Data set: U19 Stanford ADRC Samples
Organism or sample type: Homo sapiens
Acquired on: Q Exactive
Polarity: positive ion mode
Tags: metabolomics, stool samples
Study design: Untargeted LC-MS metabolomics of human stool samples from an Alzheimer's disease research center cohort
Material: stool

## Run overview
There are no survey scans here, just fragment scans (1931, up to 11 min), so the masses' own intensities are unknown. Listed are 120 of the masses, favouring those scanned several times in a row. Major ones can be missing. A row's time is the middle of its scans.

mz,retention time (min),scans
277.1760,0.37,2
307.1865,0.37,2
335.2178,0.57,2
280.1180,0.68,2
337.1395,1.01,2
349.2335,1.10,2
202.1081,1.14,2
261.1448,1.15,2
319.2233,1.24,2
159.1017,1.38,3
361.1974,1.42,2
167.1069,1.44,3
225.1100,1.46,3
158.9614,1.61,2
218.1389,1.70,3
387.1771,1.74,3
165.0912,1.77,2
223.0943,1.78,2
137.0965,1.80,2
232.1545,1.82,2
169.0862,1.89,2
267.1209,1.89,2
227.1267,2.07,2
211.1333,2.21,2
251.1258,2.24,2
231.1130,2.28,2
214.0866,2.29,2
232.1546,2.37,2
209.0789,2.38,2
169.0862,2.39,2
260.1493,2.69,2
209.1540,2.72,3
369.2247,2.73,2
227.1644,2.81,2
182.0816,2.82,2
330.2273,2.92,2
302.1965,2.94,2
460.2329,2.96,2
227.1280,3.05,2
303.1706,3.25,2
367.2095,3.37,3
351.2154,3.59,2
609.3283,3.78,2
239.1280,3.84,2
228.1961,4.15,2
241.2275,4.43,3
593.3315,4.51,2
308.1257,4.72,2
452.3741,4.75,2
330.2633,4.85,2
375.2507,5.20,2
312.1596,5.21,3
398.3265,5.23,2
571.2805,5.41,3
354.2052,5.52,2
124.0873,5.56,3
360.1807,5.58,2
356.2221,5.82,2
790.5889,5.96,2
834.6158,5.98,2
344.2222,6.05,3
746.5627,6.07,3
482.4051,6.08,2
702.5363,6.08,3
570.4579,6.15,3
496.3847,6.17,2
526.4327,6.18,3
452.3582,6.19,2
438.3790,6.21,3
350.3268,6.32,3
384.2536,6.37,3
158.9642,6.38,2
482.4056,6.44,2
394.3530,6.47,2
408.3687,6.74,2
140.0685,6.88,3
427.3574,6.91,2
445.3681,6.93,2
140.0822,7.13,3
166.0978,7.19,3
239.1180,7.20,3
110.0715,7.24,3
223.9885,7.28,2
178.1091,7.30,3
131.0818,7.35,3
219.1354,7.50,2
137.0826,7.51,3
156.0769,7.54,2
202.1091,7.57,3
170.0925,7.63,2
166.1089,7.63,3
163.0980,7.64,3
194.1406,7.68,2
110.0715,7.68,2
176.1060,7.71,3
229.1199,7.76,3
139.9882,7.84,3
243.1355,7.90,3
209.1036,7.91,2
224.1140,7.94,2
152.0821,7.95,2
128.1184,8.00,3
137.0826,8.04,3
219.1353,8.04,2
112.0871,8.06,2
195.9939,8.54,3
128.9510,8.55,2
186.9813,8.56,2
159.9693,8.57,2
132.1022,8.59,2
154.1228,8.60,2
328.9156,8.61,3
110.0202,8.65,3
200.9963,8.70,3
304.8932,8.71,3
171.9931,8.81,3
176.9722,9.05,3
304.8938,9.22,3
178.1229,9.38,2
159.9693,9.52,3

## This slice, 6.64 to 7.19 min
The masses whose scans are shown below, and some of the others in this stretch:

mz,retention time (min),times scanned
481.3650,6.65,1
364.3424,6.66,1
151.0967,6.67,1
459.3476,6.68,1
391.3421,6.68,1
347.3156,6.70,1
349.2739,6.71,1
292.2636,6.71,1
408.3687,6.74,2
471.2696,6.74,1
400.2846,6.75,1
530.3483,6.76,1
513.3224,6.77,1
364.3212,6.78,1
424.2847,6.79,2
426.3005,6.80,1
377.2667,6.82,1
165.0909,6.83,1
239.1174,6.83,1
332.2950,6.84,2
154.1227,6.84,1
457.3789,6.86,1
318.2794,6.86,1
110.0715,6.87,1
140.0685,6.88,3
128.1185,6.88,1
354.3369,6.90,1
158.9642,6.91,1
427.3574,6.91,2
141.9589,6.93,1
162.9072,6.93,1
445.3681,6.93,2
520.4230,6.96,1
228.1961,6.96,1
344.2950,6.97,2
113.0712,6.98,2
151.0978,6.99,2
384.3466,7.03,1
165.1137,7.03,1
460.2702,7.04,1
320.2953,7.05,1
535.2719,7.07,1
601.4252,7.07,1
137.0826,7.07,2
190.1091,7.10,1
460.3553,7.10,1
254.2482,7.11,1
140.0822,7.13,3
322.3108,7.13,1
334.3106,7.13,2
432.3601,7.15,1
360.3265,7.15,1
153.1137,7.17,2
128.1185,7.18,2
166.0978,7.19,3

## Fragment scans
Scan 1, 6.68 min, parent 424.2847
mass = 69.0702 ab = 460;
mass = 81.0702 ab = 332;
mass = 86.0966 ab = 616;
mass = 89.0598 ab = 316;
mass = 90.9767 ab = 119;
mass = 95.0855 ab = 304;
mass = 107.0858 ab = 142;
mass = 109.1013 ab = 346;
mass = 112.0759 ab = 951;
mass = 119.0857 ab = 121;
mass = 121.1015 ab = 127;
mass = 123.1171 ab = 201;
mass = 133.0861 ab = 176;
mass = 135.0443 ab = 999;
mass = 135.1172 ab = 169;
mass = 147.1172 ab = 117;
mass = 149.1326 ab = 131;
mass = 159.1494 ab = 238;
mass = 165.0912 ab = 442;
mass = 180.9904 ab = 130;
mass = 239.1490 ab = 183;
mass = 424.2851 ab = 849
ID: Ion formula probably C27H38NO3+.
Fragment ions:
- m/z 69.0702 C5H9+
- m/z 81.0702 C6H9+
- m/z 86.0966 C5H12N+
- m/z 95.0855 C7H11+
- m/z 107.0858 C8H11+
- m/z 109.1013 C8H13+
- m/z 112.0759 C6H10NO+
- m/z 119.0857 C9H11+
- m/z 121.1015 C9H13+
- m/z 123.1171 C9H15+
- m/z 135.0443 C8H7O2+
- m/z 135.1172 C10H15+
- m/z 147.1172 C11H15+
- m/z 149.1326 C11H17+
- m/z 165.0912 C10H13O2+
- m/z 424.2851 precursor

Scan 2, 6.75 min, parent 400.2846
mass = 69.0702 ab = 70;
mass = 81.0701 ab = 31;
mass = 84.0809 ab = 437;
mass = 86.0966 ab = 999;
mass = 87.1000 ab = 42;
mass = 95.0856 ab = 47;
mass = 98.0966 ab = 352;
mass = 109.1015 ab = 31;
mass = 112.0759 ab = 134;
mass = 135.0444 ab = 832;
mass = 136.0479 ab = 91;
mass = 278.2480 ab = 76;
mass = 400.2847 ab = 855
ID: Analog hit: piperettine | O=C(CCCCC=Cc1ccc2c(c1)OCO2)N1CCCCC1 | [M+H]+ | delta +84.0939 | +C6H12. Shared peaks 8, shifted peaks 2. So [M+H]+ of C25H37NO3. Treat the relationship as a lead only.
Fragment ions:
- m/z 81.0701 C6H9+
- m/z 84.0809 C5H10N+
- m/z 86.0966 C5H12N+
- m/z 98.0966 C6H12N+
- m/z 112.0759 C6H10NO+
- m/z 135.0444 C8H7O2+
- m/z 278.2480 C18H32NO+
- m/z 400.2847 precursor

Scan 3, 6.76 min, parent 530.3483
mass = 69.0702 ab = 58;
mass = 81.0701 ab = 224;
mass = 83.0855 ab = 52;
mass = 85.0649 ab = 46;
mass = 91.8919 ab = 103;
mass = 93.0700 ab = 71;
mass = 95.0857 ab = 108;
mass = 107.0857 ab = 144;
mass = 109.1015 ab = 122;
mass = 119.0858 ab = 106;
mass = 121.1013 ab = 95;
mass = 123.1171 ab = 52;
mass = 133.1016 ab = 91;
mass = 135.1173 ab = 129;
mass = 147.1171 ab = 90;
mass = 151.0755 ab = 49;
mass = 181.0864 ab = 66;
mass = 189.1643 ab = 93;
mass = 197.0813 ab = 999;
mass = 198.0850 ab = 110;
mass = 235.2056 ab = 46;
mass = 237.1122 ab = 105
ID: Ion formula probably C31H48NO6+.
Fragment ions:
- m/z 69.0702 C5H9+
- m/z 81.0701 C6H9+
- m/z 83.0855 C6H11+
- m/z 85.0649 C5H9O+
- m/z 93.0700 C7H9+
- m/z 95.0857 C7H11+
- m/z 107.0857 C8H11+
- m/z 109.1015 C8H13+
- m/z 119.0858 C9H11+
- m/z 121.1013 C9H13+
- m/z 123.1171 C9H15+
- m/z 133.1016 C10H13+
- m/z 135.1173 C10H15+
- m/z 147.1171 C11H15+
- m/z 151.0755 C9H11O2+
- m/z 181.0864 C10H13O3+
- m/z 189.1643 C14H21+
- m/z 197.0813 C10H13O4+
- m/z 235.2056 C16H27O+
- m/z 237.1122 C13H17O4+

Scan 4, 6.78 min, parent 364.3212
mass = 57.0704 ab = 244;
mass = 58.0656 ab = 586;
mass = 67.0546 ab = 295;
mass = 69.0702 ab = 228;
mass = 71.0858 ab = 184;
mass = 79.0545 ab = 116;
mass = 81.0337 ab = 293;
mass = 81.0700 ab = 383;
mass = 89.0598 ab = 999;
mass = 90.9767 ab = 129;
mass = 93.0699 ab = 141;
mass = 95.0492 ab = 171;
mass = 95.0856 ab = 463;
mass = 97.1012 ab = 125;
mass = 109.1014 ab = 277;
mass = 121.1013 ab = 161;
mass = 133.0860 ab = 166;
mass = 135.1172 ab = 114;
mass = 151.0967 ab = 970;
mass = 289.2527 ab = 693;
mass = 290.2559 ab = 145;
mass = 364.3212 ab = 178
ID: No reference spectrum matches. No formula scored well. Low-mass fragments fit 151.0967 C6H15O4+, 135.1172 C10H15+, 133.0860 C6H13O3+, 121.1013 C9H13+, 109.1014 C8H13+, 97.1012 C7H13+, 95.0856 C7H11+, 95.0492 C6H7O+, 93.0699 C7H9+, 89.0598 C4H9O2+, 81.0700 C6H9+, 81.0337 C5H5O+, 79.0545 C6H7+, 71.0858 C5H11+, 69.0702 C5H9+, 67.0546 C5H7+, 58.0656 C3H8N+, 57.0704 C4H9+.

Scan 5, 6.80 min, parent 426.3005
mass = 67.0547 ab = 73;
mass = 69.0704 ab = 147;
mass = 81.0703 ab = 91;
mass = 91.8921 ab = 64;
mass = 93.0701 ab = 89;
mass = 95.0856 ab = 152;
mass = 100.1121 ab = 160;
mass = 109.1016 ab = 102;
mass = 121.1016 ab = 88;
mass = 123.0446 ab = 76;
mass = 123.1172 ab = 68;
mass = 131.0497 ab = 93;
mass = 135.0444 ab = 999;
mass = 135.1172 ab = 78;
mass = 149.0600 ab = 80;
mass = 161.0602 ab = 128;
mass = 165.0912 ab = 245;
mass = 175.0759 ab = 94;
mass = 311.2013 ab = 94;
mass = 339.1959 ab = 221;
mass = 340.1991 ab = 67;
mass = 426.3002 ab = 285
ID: Level 3: related to the [M+H]+ ion of Brachystamide b, CC(C)CNC(=O)C=CC=CCCCCCCCCC=Cc1ccc2c(c1)OCO2, with +CH2 (+14.0157 Da). (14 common, 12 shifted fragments) Formula C27H39NO3, [M+H]+. The scaffold is a hypothesis.
Fragment ions:
- m/z 67.0547 C5H7+
- m/z 69.0704 C5H9+
- m/z 81.0703 C6H9+
- m/z 93.0701 C7H9+
- m/z 95.0856 C7H11+
- m/z 100.1121 C6H14N+
- m/z 109.1016 C8H13+
- m/z 121.1016 C9H13+
- m/z 123.0446 C7H7O2+
- m/z 123.1172 C9H15+
- m/z 131.0497 C9H7O+
- m/z 135.0444 C8H7O2+
- m/z 135.1172 C10H15+
- m/z 149.0600 C9H9O2+
- m/z 161.0602 C10H9O2+
- m/z 165.0912 C10H13O2+
- m/z 175.0759 C11H11O2+
- m/z 311.2013 C21H27O2+
- m/z 339.1959 C22H27O3+ (loss of C5H13N)
- m/z 426.3002 precursor

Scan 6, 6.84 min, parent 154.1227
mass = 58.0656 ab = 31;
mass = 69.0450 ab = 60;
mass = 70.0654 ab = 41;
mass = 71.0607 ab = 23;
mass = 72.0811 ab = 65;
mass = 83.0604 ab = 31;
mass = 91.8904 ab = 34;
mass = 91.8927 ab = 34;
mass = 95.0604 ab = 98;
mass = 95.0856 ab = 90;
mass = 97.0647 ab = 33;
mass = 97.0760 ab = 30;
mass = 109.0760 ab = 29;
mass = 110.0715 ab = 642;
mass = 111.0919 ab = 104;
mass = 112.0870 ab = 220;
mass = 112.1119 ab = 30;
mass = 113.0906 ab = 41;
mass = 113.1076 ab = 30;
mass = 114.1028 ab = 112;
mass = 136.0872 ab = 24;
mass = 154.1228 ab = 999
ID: Ion formula probably C9H16NO+.

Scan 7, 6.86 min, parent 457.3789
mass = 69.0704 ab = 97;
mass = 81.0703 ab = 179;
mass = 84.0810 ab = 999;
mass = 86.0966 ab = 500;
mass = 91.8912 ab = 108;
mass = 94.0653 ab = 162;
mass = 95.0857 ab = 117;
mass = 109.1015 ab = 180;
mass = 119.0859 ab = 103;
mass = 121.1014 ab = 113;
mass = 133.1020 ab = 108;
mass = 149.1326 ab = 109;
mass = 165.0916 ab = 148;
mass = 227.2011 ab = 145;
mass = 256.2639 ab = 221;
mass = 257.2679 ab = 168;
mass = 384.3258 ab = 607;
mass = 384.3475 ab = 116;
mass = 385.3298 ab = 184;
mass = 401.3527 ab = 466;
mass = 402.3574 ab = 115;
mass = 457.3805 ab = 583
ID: Ion formula probably C29H49N2O2+.
Fragment ions:
- m/z 69.0704 C5H9+
- m/z 81.0703 C6H9+
- m/z 84.0810 C5H10N+
- m/z 86.0966 C5H12N+
- m/z 94.0653 C6H8N+
- m/z 95.0857 C7H11+
- m/z 109.1015 C8H13+
- m/z 119.0859 C9H11+
- m/z 121.1014 C9H13+
- m/z 133.1020 C10H13+
- m/z 149.1326 C11H17+
- m/z 165.0916 C10H13O2+
- m/z 227.2011 C14H27O2+
- m/z 256.2639 C16H34NO+
- m/z 384.3258 C26H42NO+ (loss of C3H7NO)
- m/z 401.3527 C26H45N2O+ (loss of C3H4O)
- m/z 457.3805 precursor

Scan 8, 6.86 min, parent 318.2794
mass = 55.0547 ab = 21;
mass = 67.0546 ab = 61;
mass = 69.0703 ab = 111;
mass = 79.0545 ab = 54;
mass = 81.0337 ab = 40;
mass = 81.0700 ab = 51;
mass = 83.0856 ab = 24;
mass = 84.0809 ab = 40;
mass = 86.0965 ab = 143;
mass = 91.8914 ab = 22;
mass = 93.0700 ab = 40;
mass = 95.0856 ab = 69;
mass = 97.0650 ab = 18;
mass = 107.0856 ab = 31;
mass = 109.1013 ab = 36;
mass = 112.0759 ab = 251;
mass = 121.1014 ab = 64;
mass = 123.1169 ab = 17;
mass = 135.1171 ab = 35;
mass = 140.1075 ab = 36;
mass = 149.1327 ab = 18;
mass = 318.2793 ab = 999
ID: The ion is C21H36NO+.
Fragment ions:
- m/z 55.0547 C4H7+
- m/z 67.0546 C5H7+
- m/z 69.0703 C5H9+
- m/z 79.0545 C6H7+
- m/z 81.0337 C5H5O+
- m/z 81.0700 C6H9+
- m/z 83.0856 C6H11+
- m/z 84.0809 C5H10N+
- m/z 86.0965 C5H12N+
- m/z 93.0700 C7H9+
- m/z 95.0856 C7H11+
- m/z 97.0650 C6H9O+
- m/z 107.0856 C8H11+
- m/z 109.1013 C8H13+
- m/z 112.0759 C6H10NO+
- m/z 121.1014 C9H13+
- m/z 123.1169 C9H15+
- m/z 135.1171 C10H15+
- m/z 140.1075 C8H14NO+
- m/z 149.1327 C11H17+
- m/z 318.2793 precursor

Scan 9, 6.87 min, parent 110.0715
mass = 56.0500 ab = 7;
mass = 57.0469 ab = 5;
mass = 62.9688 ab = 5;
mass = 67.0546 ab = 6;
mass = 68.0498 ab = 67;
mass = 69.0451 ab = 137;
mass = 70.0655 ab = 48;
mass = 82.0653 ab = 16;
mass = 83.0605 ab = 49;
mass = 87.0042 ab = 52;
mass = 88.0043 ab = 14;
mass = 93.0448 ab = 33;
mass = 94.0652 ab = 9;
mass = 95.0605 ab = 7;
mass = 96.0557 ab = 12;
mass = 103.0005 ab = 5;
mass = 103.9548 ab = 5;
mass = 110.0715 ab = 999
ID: The ion is C5H8N3+.
Fragment ions:
- m/z 56.0500 C3H6N+ (loss of C2H2N2)
- m/z 68.0498 C4H6N+ (loss of CH2N2)
- m/z 69.0451 C3H5N2+ (loss of C2H3N)
- m/z 70.0655 C4H8N+ (loss of CN2)
- m/z 83.0605 C4H7N2+ (loss of HCN)
- m/z 93.0448 C5H5N2+ (loss of NH3)
- m/z 96.0557 C4H6N3+ (loss of CH2)
- m/z 110.0715 precursor

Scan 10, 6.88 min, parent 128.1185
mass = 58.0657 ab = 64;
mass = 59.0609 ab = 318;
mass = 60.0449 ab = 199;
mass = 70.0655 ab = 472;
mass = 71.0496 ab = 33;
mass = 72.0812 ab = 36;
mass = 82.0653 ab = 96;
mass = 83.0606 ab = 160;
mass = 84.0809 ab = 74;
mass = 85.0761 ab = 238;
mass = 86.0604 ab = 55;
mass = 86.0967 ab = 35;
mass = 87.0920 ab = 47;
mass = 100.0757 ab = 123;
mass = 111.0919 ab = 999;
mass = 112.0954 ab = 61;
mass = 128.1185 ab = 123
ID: The ion is C6H14N3+.
Ranked candidates for C6H13N3 [M+H]+:
- 0.10 2-(2-methyl-4,5-dihydroimidazol-1-yl)ethanamine, CC1=NCCN1CCN
- 0.90 something else
Fragment ions:
- m/z 58.0657 C3H8N+ (loss of C3H6N2)
- m/z 59.0609 C2H7N2+ (loss of C4H7N)
- m/z 70.0655 C4H8N+ (loss of C2H6N2)
- m/z 82.0653 C5H8N+ (loss of CH6N2)
- m/z 83.0606 C4H7N2+ (loss of C2H7N)
- m/z 84.0809 C5H10N+ (loss of CH4N2)
- m/z 85.0761 C4H9N2+ (loss of C2H5N)
- m/z 87.0920 C4H11N2+ (loss of C2H3N)
- m/z 111.0919 C6H11N2+ (loss of NH3)
- m/z 128.1185 precursor

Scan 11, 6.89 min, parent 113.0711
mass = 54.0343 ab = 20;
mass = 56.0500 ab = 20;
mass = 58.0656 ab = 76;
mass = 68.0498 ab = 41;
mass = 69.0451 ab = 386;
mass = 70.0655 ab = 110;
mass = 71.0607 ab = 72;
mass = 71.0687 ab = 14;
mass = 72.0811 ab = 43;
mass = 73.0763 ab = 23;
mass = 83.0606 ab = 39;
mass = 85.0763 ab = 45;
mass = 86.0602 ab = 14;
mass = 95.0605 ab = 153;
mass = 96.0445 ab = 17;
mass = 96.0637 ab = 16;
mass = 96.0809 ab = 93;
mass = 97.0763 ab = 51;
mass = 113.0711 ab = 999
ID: Likely formula C5H8N2O ([M+H]+, ion C5H9N2O+).
Ranked candidates for C5H8N2O [M+H]+:
- 0.25 OCCn1ccnc1
- 0.75 something else
Fragment ions:
- m/z 54.0343 C3H4N+ (loss of C2H5NO)
- m/z 56.0500 C3H6N+ (loss of C2H3NO)
- m/z 58.0656 C3H8N+ (loss of C2HNO)
- m/z 68.0498 C4H6N+ (loss of CH3NO)
- m/z 69.0451 C3H5N2+ (loss of C2H4O)
- m/z 70.0655 C4H8N+ (loss of HNCO)
- m/z 71.0607 C3H7N2+ (loss of C2H2O)
- m/z 83.0606 C4H7N2+ (loss of CH2O)
- m/z 85.0763 C4H9N2+ (loss of CO)
- m/z 95.0605 C5H7N2+ (loss of H2O)
- m/z 96.0445 C5H6NO+ (loss of NH3)
- m/z 113.0711 precursor

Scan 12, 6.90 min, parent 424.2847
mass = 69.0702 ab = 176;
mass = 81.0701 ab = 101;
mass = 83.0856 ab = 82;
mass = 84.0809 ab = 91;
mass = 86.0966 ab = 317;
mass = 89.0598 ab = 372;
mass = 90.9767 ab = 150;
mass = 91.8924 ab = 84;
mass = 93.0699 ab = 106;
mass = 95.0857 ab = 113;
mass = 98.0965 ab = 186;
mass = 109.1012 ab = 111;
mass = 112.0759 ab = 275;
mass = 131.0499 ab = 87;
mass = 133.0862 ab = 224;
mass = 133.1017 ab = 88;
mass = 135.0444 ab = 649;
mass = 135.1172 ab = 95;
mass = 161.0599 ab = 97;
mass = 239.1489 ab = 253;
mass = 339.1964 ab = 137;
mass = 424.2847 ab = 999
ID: Likely formula C27H37NO3 ([M+H]+, ion C27H38NO3+).
Ranked candidates for C27H37NO3 [M+H]+:
- 0.21 O=C(C=CC=CCCCCCCCCC=Cc1ccc2c(c1)OCO2)N1CCCCC1 (in silico)
- 0.79 something else
Fragment ions:
- m/z 69.0702 C5H9+
- m/z 81.0701 C6H9+
- m/z 83.0856 C6H11+
- m/z 84.0809 C5H10N+
- m/z 86.0966 C5H12N+
- m/z 93.0699 C7H9+
- m/z 95.0857 C7H11+
- m/z 98.0965 C6H12N+
- m/z 109.1012 C8H13+
- m/z 112.0759 C6H10NO+
- m/z 131.0499 C9H7O+
- m/z 133.1017 C10H13+
- m/z 135.0444 C8H7O2+
- m/z 135.1172 C10H15+
- m/z 161.0599 C10H9O2+
- m/z 339.1964 C22H27O3+ (loss of C5H11N)
- m/z 424.2847 precursor

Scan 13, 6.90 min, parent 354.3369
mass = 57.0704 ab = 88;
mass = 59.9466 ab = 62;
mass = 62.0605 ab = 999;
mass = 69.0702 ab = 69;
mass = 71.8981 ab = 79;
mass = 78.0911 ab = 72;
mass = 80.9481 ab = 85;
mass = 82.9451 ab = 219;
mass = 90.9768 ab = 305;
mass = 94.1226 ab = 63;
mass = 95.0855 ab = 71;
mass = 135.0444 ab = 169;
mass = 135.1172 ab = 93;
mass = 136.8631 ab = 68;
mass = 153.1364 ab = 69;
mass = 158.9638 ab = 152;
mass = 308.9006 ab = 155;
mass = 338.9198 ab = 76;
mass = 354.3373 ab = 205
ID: NAE 20:1, C22H43NO2, [M+H]+; N-acylethanolamine by its class-specific fragments.
Fragment ions:
- m/z 57.0704 C4H9+
- m/z 62.0605 C2H8NO+
- m/z 69.0702 C5H9+
- m/z 95.0855 C7H11+
- m/z 135.1172 C10H15+
- m/z 354.3373 precursor

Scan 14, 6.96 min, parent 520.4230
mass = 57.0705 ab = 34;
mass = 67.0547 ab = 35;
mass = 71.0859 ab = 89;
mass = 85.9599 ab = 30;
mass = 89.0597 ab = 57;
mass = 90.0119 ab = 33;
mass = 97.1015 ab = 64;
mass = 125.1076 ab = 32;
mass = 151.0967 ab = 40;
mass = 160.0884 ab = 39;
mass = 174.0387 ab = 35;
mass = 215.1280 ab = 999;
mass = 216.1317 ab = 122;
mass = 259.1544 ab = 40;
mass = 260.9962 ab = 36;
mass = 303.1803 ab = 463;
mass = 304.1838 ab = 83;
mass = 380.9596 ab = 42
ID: Ion formula probably C28H58NO7+.
Fragment ions:
- m/z 71.0859 C5H11+
- m/z 97.1015 C7H13+
- m/z 151.0967 C6H15O4+
- m/z 215.1280 C11H19O4+
- m/z 259.1544 C13H23O5+

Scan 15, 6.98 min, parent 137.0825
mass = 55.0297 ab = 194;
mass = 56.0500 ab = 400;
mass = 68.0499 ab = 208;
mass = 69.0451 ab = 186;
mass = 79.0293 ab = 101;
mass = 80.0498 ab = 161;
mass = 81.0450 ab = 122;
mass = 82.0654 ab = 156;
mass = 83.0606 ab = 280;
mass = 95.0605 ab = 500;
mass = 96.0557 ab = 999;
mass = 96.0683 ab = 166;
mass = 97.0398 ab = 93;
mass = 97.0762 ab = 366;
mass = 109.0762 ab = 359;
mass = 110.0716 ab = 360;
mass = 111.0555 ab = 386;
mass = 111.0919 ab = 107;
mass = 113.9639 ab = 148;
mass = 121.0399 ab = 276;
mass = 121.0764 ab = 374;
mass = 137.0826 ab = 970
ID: The ion is C6H9N4+.
Fragment ions:
- m/z 55.0297 C2H3N2+ (loss of C4H6N2)
- m/z 56.0500 C3H6N+ (loss of C3H3N3)
- m/z 68.0499 C4H6N+ (loss of C2H3N3)
- m/z 69.0451 C3H5N2+ (loss of C3H4N2)
- m/z 79.0293 C4H3N2+ (loss of C2H6N2)
- m/z 80.0498 C5H6N+ (loss of CH3N3)
- m/z 81.0450 C4H5N2+ (loss of C2H4N2)
- m/z 82.0654 C5H8N+ (loss of CHN3)
- m/z 83.0606 C4H7N2+ (loss of C2H2N2)
- m/z 95.0605 C5H7N2+ (loss of CH2N2)
- m/z 96.0557 C4H6N3+ (loss of C2H3N)
- m/z 97.0762 C5H9N2+ (loss of CN2)
- m/z 110.0716 C5H8N3+ (loss of HCN)
- m/z 137.0826 precursor

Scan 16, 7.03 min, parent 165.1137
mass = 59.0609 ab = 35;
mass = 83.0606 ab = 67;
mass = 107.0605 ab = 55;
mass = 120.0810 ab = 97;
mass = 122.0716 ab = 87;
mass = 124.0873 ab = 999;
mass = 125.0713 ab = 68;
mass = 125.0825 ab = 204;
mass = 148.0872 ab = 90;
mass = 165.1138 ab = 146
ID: The ion is C8H13N4+.
Fragment ions:
- m/z 83.0606 C4H7N2+ (loss of C4H6N2)
- m/z 107.0605 C6H7N2+ (loss of C2H6N2)
- m/z 122.0716 C6H8N3+ (loss of C2H5N)
- m/z 124.0873 C6H10N3+ (loss of C2H3N)
- m/z 125.0825 C5H9N4+ (loss of C3H4)
- m/z 148.0872 C8H10N3+ (loss of NH3)
- m/z 165.1138 precursor

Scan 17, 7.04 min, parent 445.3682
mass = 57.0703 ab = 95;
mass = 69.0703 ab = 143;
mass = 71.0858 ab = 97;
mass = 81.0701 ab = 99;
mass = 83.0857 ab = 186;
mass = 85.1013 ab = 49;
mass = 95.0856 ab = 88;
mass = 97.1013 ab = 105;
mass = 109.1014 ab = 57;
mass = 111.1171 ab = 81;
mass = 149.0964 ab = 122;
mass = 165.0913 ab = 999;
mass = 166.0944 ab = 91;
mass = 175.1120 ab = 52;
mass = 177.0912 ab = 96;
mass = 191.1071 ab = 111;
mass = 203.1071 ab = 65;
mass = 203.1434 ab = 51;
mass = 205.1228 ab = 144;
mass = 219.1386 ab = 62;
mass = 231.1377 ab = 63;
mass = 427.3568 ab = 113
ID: Likely formula C29H48O3 ([M+H]+, ion C29H49O3+). Class: Prenol lipids.
Ranked candidates for C29H48O3 [M+H]+:
- 0.17 Cc1c(C)c2c(c(C)c1O)CC(=O)C(C)(CCCC(C)CCCC(C)CCCC(C)C)O2
- 0.06 Cc1c(C)c2c(c(C)c1O)CCC(C)(CCCC(C)CCCC(C)CCCC1(C)CO1)O2 (in silico)
- 0.77 something else
Fragment ions:
- m/z 57.0703 C4H9+
- m/z 69.0703 C5H9+
- m/z 71.0858 C5H11+
- m/z 81.0701 C6H9+
- m/z 83.0857 C6H11+
- m/z 85.1013 C6H13+
- m/z 95.0856 C7H11+
- m/z 97.1013 C7H13+
- m/z 109.1014 C8H13+
- m/z 111.1171 C8H15+
- m/z 149.0964 C10H13O+
- m/z 165.0913 C10H13O2+
- m/z 175.1120 C12H15O+
- m/z 177.0912 C11H13O2+
- m/z 191.1071 C12H15O2+
- m/z 203.1071 C13H15O2+
- m/z 203.1434 C14H19O+
- m/z 205.1228 C13H17O2+
- m/z 219.1386 C14H19O2+
- m/z 231.1377 C15H19O2+
- m/z 427.3568 C29H47O2+ (loss of H2O)

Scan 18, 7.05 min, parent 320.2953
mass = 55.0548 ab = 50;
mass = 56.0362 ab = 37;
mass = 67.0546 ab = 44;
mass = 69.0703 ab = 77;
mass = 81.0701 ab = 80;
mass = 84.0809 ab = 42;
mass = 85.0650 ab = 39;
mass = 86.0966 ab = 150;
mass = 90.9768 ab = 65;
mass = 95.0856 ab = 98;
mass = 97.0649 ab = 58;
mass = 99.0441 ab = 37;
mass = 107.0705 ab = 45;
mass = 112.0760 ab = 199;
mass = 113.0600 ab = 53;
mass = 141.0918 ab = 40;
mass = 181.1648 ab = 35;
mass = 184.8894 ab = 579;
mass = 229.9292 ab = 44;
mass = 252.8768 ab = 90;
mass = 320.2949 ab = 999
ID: Ion formula probably C21H38NO+.

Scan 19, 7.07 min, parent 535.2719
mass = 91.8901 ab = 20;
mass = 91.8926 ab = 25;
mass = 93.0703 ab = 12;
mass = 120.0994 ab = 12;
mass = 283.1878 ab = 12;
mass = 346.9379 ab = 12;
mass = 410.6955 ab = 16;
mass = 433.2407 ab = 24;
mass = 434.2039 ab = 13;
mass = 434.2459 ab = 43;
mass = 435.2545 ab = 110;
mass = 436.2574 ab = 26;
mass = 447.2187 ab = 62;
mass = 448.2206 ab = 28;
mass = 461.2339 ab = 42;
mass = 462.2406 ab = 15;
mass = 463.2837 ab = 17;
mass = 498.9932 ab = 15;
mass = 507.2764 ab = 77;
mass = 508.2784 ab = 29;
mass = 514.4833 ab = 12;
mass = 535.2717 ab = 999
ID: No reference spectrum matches. No formula scored well. Losses from the precursor: CO to 507.2764. Low-mass fragments fit 93.0703 C7H9+.

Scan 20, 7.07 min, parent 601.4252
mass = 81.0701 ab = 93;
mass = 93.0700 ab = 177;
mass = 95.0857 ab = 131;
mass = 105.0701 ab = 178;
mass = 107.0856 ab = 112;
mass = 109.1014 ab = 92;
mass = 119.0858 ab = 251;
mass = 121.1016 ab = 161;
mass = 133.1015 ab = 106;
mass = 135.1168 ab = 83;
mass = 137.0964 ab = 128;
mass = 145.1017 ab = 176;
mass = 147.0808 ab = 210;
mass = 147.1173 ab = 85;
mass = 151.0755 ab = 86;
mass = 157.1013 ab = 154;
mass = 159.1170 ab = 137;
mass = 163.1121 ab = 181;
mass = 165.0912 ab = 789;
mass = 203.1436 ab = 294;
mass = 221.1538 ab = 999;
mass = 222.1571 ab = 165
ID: The ion is C40H57O4+.
Fragment ions:
- m/z 81.0701 C6H9+
- m/z 93.0700 C7H9+
- m/z 95.0857 C7H11+
- m/z 105.0701 C8H9+
- m/z 107.0856 C8H11+
- m/z 109.1014 C8H13+
- m/z 119.0858 C9H11+
- m/z 121.1016 C9H13+
- m/z 133.1015 C10H13+
- m/z 135.1168 C10H15+
- m/z 137.0964 C9H13O+
- m/z 145.1017 C11H13+
- m/z 147.0808 C10H11O+
- m/z 147.1173 C11H15+
- m/z 151.0755 C9H11O2+
- m/z 157.1013 C12H13+
- m/z 159.1170 C12H15+
- m/z 163.1121 C11H15O+
- m/z 165.0912 C10H13O2+
- m/z 203.1436 C14H19O+
- m/z 221.1538 C14H21O2+

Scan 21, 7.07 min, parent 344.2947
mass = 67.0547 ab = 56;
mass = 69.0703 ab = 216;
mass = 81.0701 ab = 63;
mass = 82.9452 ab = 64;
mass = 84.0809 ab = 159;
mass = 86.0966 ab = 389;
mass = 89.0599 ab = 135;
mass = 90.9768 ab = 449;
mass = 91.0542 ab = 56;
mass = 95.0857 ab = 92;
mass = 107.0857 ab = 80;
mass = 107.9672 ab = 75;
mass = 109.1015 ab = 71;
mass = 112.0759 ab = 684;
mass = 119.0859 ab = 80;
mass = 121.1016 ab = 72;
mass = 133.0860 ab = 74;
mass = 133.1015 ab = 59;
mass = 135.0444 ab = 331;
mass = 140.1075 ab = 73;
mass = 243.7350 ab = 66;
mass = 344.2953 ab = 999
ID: Ion formula probably C23H38NO+.
Fragment ions:
- m/z 67.0547 C5H7+
- m/z 69.0703 C5H9+
- m/z 81.0701 C6H9+
- m/z 84.0809 C5H10N+
- m/z 86.0966 C5H12N+
- m/z 91.0542 C7H7+
- m/z 95.0857 C7H11+
- m/z 107.0857 C8H11+
- m/z 109.1015 C8H13+
- m/z 112.0759 C6H10NO+
- m/z 119.0859 C9H11+
- m/z 121.1016 C9H13+
- m/z 133.1015 C10H13+
- m/z 140.1075 C8H14NO+
- m/z 344.2953 precursor

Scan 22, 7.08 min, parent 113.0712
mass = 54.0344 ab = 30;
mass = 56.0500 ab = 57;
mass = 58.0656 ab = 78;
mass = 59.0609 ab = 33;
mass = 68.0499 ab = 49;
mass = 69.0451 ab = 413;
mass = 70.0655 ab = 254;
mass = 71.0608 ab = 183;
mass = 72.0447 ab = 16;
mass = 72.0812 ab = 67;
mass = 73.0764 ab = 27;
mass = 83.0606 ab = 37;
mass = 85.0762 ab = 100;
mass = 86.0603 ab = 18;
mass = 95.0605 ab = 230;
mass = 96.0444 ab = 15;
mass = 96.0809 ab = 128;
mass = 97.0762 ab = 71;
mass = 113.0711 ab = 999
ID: Likely formula C5H8N2O ([M+H]+, ion C5H9N2O+).
Ranked candidates for C5H8N2O [M+H]+:
- 0.25 OCCn1ccnc1
- 0.75 something else
Fragment ions:
- m/z 54.0344 C3H4N+ (loss of C2H5NO)
- m/z 56.0500 C3H6N+ (loss of C2H3NO)
- m/z 58.0656 C3H8N+ (loss of C2HNO)
- m/z 59.0609 C2H7N2+ (loss of C3H2O)
- m/z 68.0499 C4H6N+ (loss of CH3NO)
- m/z 69.0451 C3H5N2+ (loss of C2H4O)
- m/z 70.0655 C4H8N+ (loss of HNCO)
- m/z 71.0608 C3H7N2+ (loss of C2H2O)
- m/z 83.0606 C4H7N2+ (loss of CH2O)
- m/z 85.0762 C4H9N2+ (loss of CO)
- m/z 86.0603 C4H8NO+ (loss of HCN)
- m/z 95.0605 C5H7N2+ (loss of H2O)
- m/z 113.0711 precursor

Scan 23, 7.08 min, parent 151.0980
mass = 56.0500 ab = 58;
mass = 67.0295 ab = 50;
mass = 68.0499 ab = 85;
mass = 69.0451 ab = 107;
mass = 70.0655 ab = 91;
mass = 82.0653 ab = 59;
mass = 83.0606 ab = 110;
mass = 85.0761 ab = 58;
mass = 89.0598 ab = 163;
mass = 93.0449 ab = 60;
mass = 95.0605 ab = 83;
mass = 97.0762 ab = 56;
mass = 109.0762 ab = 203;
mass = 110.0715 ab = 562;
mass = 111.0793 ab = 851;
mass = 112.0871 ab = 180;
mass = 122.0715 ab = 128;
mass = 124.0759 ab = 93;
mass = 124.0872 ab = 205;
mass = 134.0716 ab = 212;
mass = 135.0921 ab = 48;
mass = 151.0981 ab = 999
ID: The ion is C7H11N4+.
Fragment ions:
- m/z 56.0500 C3H6N+ (loss of C4H5N3)
- m/z 67.0295 C3H3N2+ (loss of C4H8N2)
- m/z 68.0499 C4H6N+ (loss of C3H5N3)
- m/z 69.0451 C3H5N2+ (loss of C4H6N2)
- m/z 70.0655 C4H8N+ (loss of C3H3N3)
- m/z 82.0653 C5H8N+ (loss of C2H3N3)
- m/z 83.0606 C4H7N2+ (loss of C3H4N2)
- m/z 85.0761 C4H9N2+ (loss of C3H2N2)
- m/z 93.0449 C5H5N2+ (loss of C2H6N2)
- m/z 95.0605 C5H7N2+ (loss of C2H4N2)
- m/z 97.0762 C5H9N2+ (loss of C2H2N2)
- m/z 109.0762 C6H9N2+ (loss of CH2N2)
- m/z 110.0715 C5H8N3+ (loss of C2H3N)
- m/z 112.0871 C5H10N3+ (loss of C2HN)
- m/z 122.0715 C6H8N3+ (loss of CH3N)
- m/z 124.0872 C6H10N3+ (loss of HCN)
- m/z 134.0716 C7H8N3+ (loss of NH3)
- m/z 151.0981 precursor

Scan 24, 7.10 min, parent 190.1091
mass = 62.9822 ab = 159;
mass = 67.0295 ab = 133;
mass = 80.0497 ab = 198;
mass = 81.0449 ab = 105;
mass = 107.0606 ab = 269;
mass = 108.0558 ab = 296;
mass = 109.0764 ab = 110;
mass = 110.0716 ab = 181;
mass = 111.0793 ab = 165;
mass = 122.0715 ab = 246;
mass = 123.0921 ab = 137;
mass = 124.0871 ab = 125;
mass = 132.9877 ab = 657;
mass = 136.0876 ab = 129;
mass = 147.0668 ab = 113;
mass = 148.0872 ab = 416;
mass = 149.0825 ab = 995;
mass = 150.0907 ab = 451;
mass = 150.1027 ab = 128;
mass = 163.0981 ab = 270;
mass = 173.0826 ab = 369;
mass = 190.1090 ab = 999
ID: The ion is C9H12N5+.
Fragment ions:
- m/z 67.0295 C3H3N2+
- m/z 80.0497 C5H6N+
- m/z 81.0449 C4H5N2+
- m/z 107.0606 C6H7N2+ (loss of C3H5N3)
- m/z 108.0558 C5H6N3+ (loss of C4H6N2)
- m/z 109.0764 C6H9N2+ (loss of C3H3N3)
- m/z 110.0716 C5H8N3+ (loss of C4H4N2)
- m/z 122.0715 C6H8N3+ (loss of C3H4N2)
- m/z 123.0921 C7H11N2+ (loss of C2HN3)
- m/z 124.0871 C6H10N3+ (loss of C3H2N2)
- m/z 136.0876 C7H10N3+ (loss of C2H2N2)
- m/z 147.0668 C7H7N4+ (loss of C2H5N)
- m/z 148.0872 C8H10N3+ (loss of CH2N2)
- m/z 149.0825 C7H9N4+ (loss of C2H3N)
- m/z 150.0907 C7H10N4+•
- m/z 150.1027 C8H12N3+ (loss of CN2)
- m/z 163.0981 C8H11N4+ (loss of HCN)
- m/z 173.0826 C9H9N4+ (loss of NH3)
- m/z 190.1090 precursor

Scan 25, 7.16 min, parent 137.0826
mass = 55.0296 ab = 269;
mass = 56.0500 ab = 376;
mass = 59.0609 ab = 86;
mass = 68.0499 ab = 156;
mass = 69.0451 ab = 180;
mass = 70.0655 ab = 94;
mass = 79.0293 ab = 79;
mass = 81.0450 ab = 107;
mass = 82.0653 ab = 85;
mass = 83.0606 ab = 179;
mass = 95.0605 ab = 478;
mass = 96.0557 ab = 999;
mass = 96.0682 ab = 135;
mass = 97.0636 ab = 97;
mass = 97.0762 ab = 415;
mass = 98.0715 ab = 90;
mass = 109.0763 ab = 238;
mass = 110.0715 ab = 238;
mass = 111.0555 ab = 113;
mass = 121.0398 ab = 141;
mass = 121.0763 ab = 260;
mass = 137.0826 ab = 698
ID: The ion is C6H9N4+.
Fragment ions:
- m/z 55.0296 C2H3N2+ (loss of C4H6N2)
- m/z 56.0500 C3H6N+ (loss of C3H3N3)
- m/z 59.0609 C2H7N2+ (loss of C4H2N2)
- m/z 68.0499 C4H6N+ (loss of C2H3N3)
- m/z 69.0451 C3H5N2+ (loss of C3H4N2)
- m/z 70.0655 C4H8N+ (loss of C2HN3)
- m/z 79.0293 C4H3N2+ (loss of C2H6N2)
- m/z 81.0450 C4H5N2+ (loss of C2H4N2)
- m/z 82.0653 C5H8N+ (loss of CHN3)
- m/z 83.0606 C4H7N2+ (loss of C2H2N2)
- m/z 95.0605 C5H7N2+ (loss of CH2N2)
- m/z 96.0557 C4H6N3+ (loss of C2H3N)
- m/z 97.0762 C5H9N2+ (loss of CN2)
- m/z 98.0715 C4H8N3+ (loss of C2HN)
- m/z 110.0715 C5H8N3+ (loss of HCN)
- m/z 137.0826 precursor

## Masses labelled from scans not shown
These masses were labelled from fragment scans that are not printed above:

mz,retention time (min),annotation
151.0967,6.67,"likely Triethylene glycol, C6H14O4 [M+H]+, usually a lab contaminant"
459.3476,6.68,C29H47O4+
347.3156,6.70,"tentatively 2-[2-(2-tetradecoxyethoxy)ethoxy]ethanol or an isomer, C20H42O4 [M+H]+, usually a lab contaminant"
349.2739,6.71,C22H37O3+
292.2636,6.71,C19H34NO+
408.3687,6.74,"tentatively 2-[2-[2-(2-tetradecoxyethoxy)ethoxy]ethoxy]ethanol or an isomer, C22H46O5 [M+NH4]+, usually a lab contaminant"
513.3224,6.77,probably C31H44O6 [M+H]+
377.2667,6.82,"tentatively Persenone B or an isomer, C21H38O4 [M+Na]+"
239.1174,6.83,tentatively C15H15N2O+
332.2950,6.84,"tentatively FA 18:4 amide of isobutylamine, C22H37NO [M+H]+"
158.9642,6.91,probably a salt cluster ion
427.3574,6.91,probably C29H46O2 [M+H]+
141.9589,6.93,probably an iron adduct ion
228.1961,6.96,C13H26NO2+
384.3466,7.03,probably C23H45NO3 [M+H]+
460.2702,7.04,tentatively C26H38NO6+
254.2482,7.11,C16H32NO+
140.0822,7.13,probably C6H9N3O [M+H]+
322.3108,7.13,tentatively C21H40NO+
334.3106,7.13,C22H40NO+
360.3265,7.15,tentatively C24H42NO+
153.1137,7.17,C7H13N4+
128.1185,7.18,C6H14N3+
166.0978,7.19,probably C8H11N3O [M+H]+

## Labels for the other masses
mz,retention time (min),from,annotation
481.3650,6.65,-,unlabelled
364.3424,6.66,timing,"probably [M+NH4]+ of the molecule that gives 347.3156 (tentatively 2-[2-(2-tetradecoxyethoxy)ethoxy]ethanol or an isomer), usually a lab contaminant"
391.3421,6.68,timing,"probably [M+H]+ of the molecule that gives 408.3687 (C22H46O5), usually a lab contaminant"
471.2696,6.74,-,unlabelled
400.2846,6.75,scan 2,probably C25H37NO3 [M+H]+
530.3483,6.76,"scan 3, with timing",probably [M+NH4]+ of the molecule that gives 513.3224 (C31H44O6)
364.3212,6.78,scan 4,unlabelled
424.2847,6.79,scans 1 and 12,probably C27H37NO3 [M+H]+
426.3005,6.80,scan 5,probably C27H39NO3 [M+H]+
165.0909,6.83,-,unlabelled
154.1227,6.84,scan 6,tentatively C9H16NO+
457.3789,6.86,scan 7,tentatively C29H49N2O2+
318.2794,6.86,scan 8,C21H36NO+
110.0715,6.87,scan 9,C5H8N3+
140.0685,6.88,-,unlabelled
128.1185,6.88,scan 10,C6H14N3+
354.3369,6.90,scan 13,"NAE 20:1, C22H43NO2 [M+H]+"
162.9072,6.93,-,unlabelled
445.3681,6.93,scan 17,probably C29H48O3 [M+H]+
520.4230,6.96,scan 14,tentatively C28H58NO7+
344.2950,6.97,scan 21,tentatively C23H38NO+
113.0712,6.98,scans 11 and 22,probably C5H8N2O [M+H]+
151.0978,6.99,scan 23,C7H11N4+
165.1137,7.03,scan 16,C8H13N4+
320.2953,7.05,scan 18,tentatively C21H38NO+
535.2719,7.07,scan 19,unlabelled
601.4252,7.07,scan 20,C40H57O4+
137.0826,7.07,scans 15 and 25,C6H9N4+
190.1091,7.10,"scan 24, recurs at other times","C9H12N5+ (perhaps background, or a peak's tail)"
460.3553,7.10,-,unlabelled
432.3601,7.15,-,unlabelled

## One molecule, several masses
- At 6.70 min, 2 masses probably come from one molecule, tentatively 2-[2-(2-tetradecoxyethoxy)ethoxy]ethanol or an isomer (C20H42O4), usually a lab contaminant: 347.3156 [M+H]+ and 364.3424 [M+NH4]+.
- At 6.74 min, 2 masses probably come from one molecule, tentatively 2-[2-[2-(2-tetradecoxyethoxy)ethoxy]ethoxy]ethanol or an isomer (C22H46O5), usually a lab contaminant: 408.3687 [M+NH4]+ and 391.3421 [M+H]+.
- At 6.77 min, 2 masses probably come from one molecule, C31H44O6: 513.3224 [M+H]+ and 530.3483 [M+NH4]+.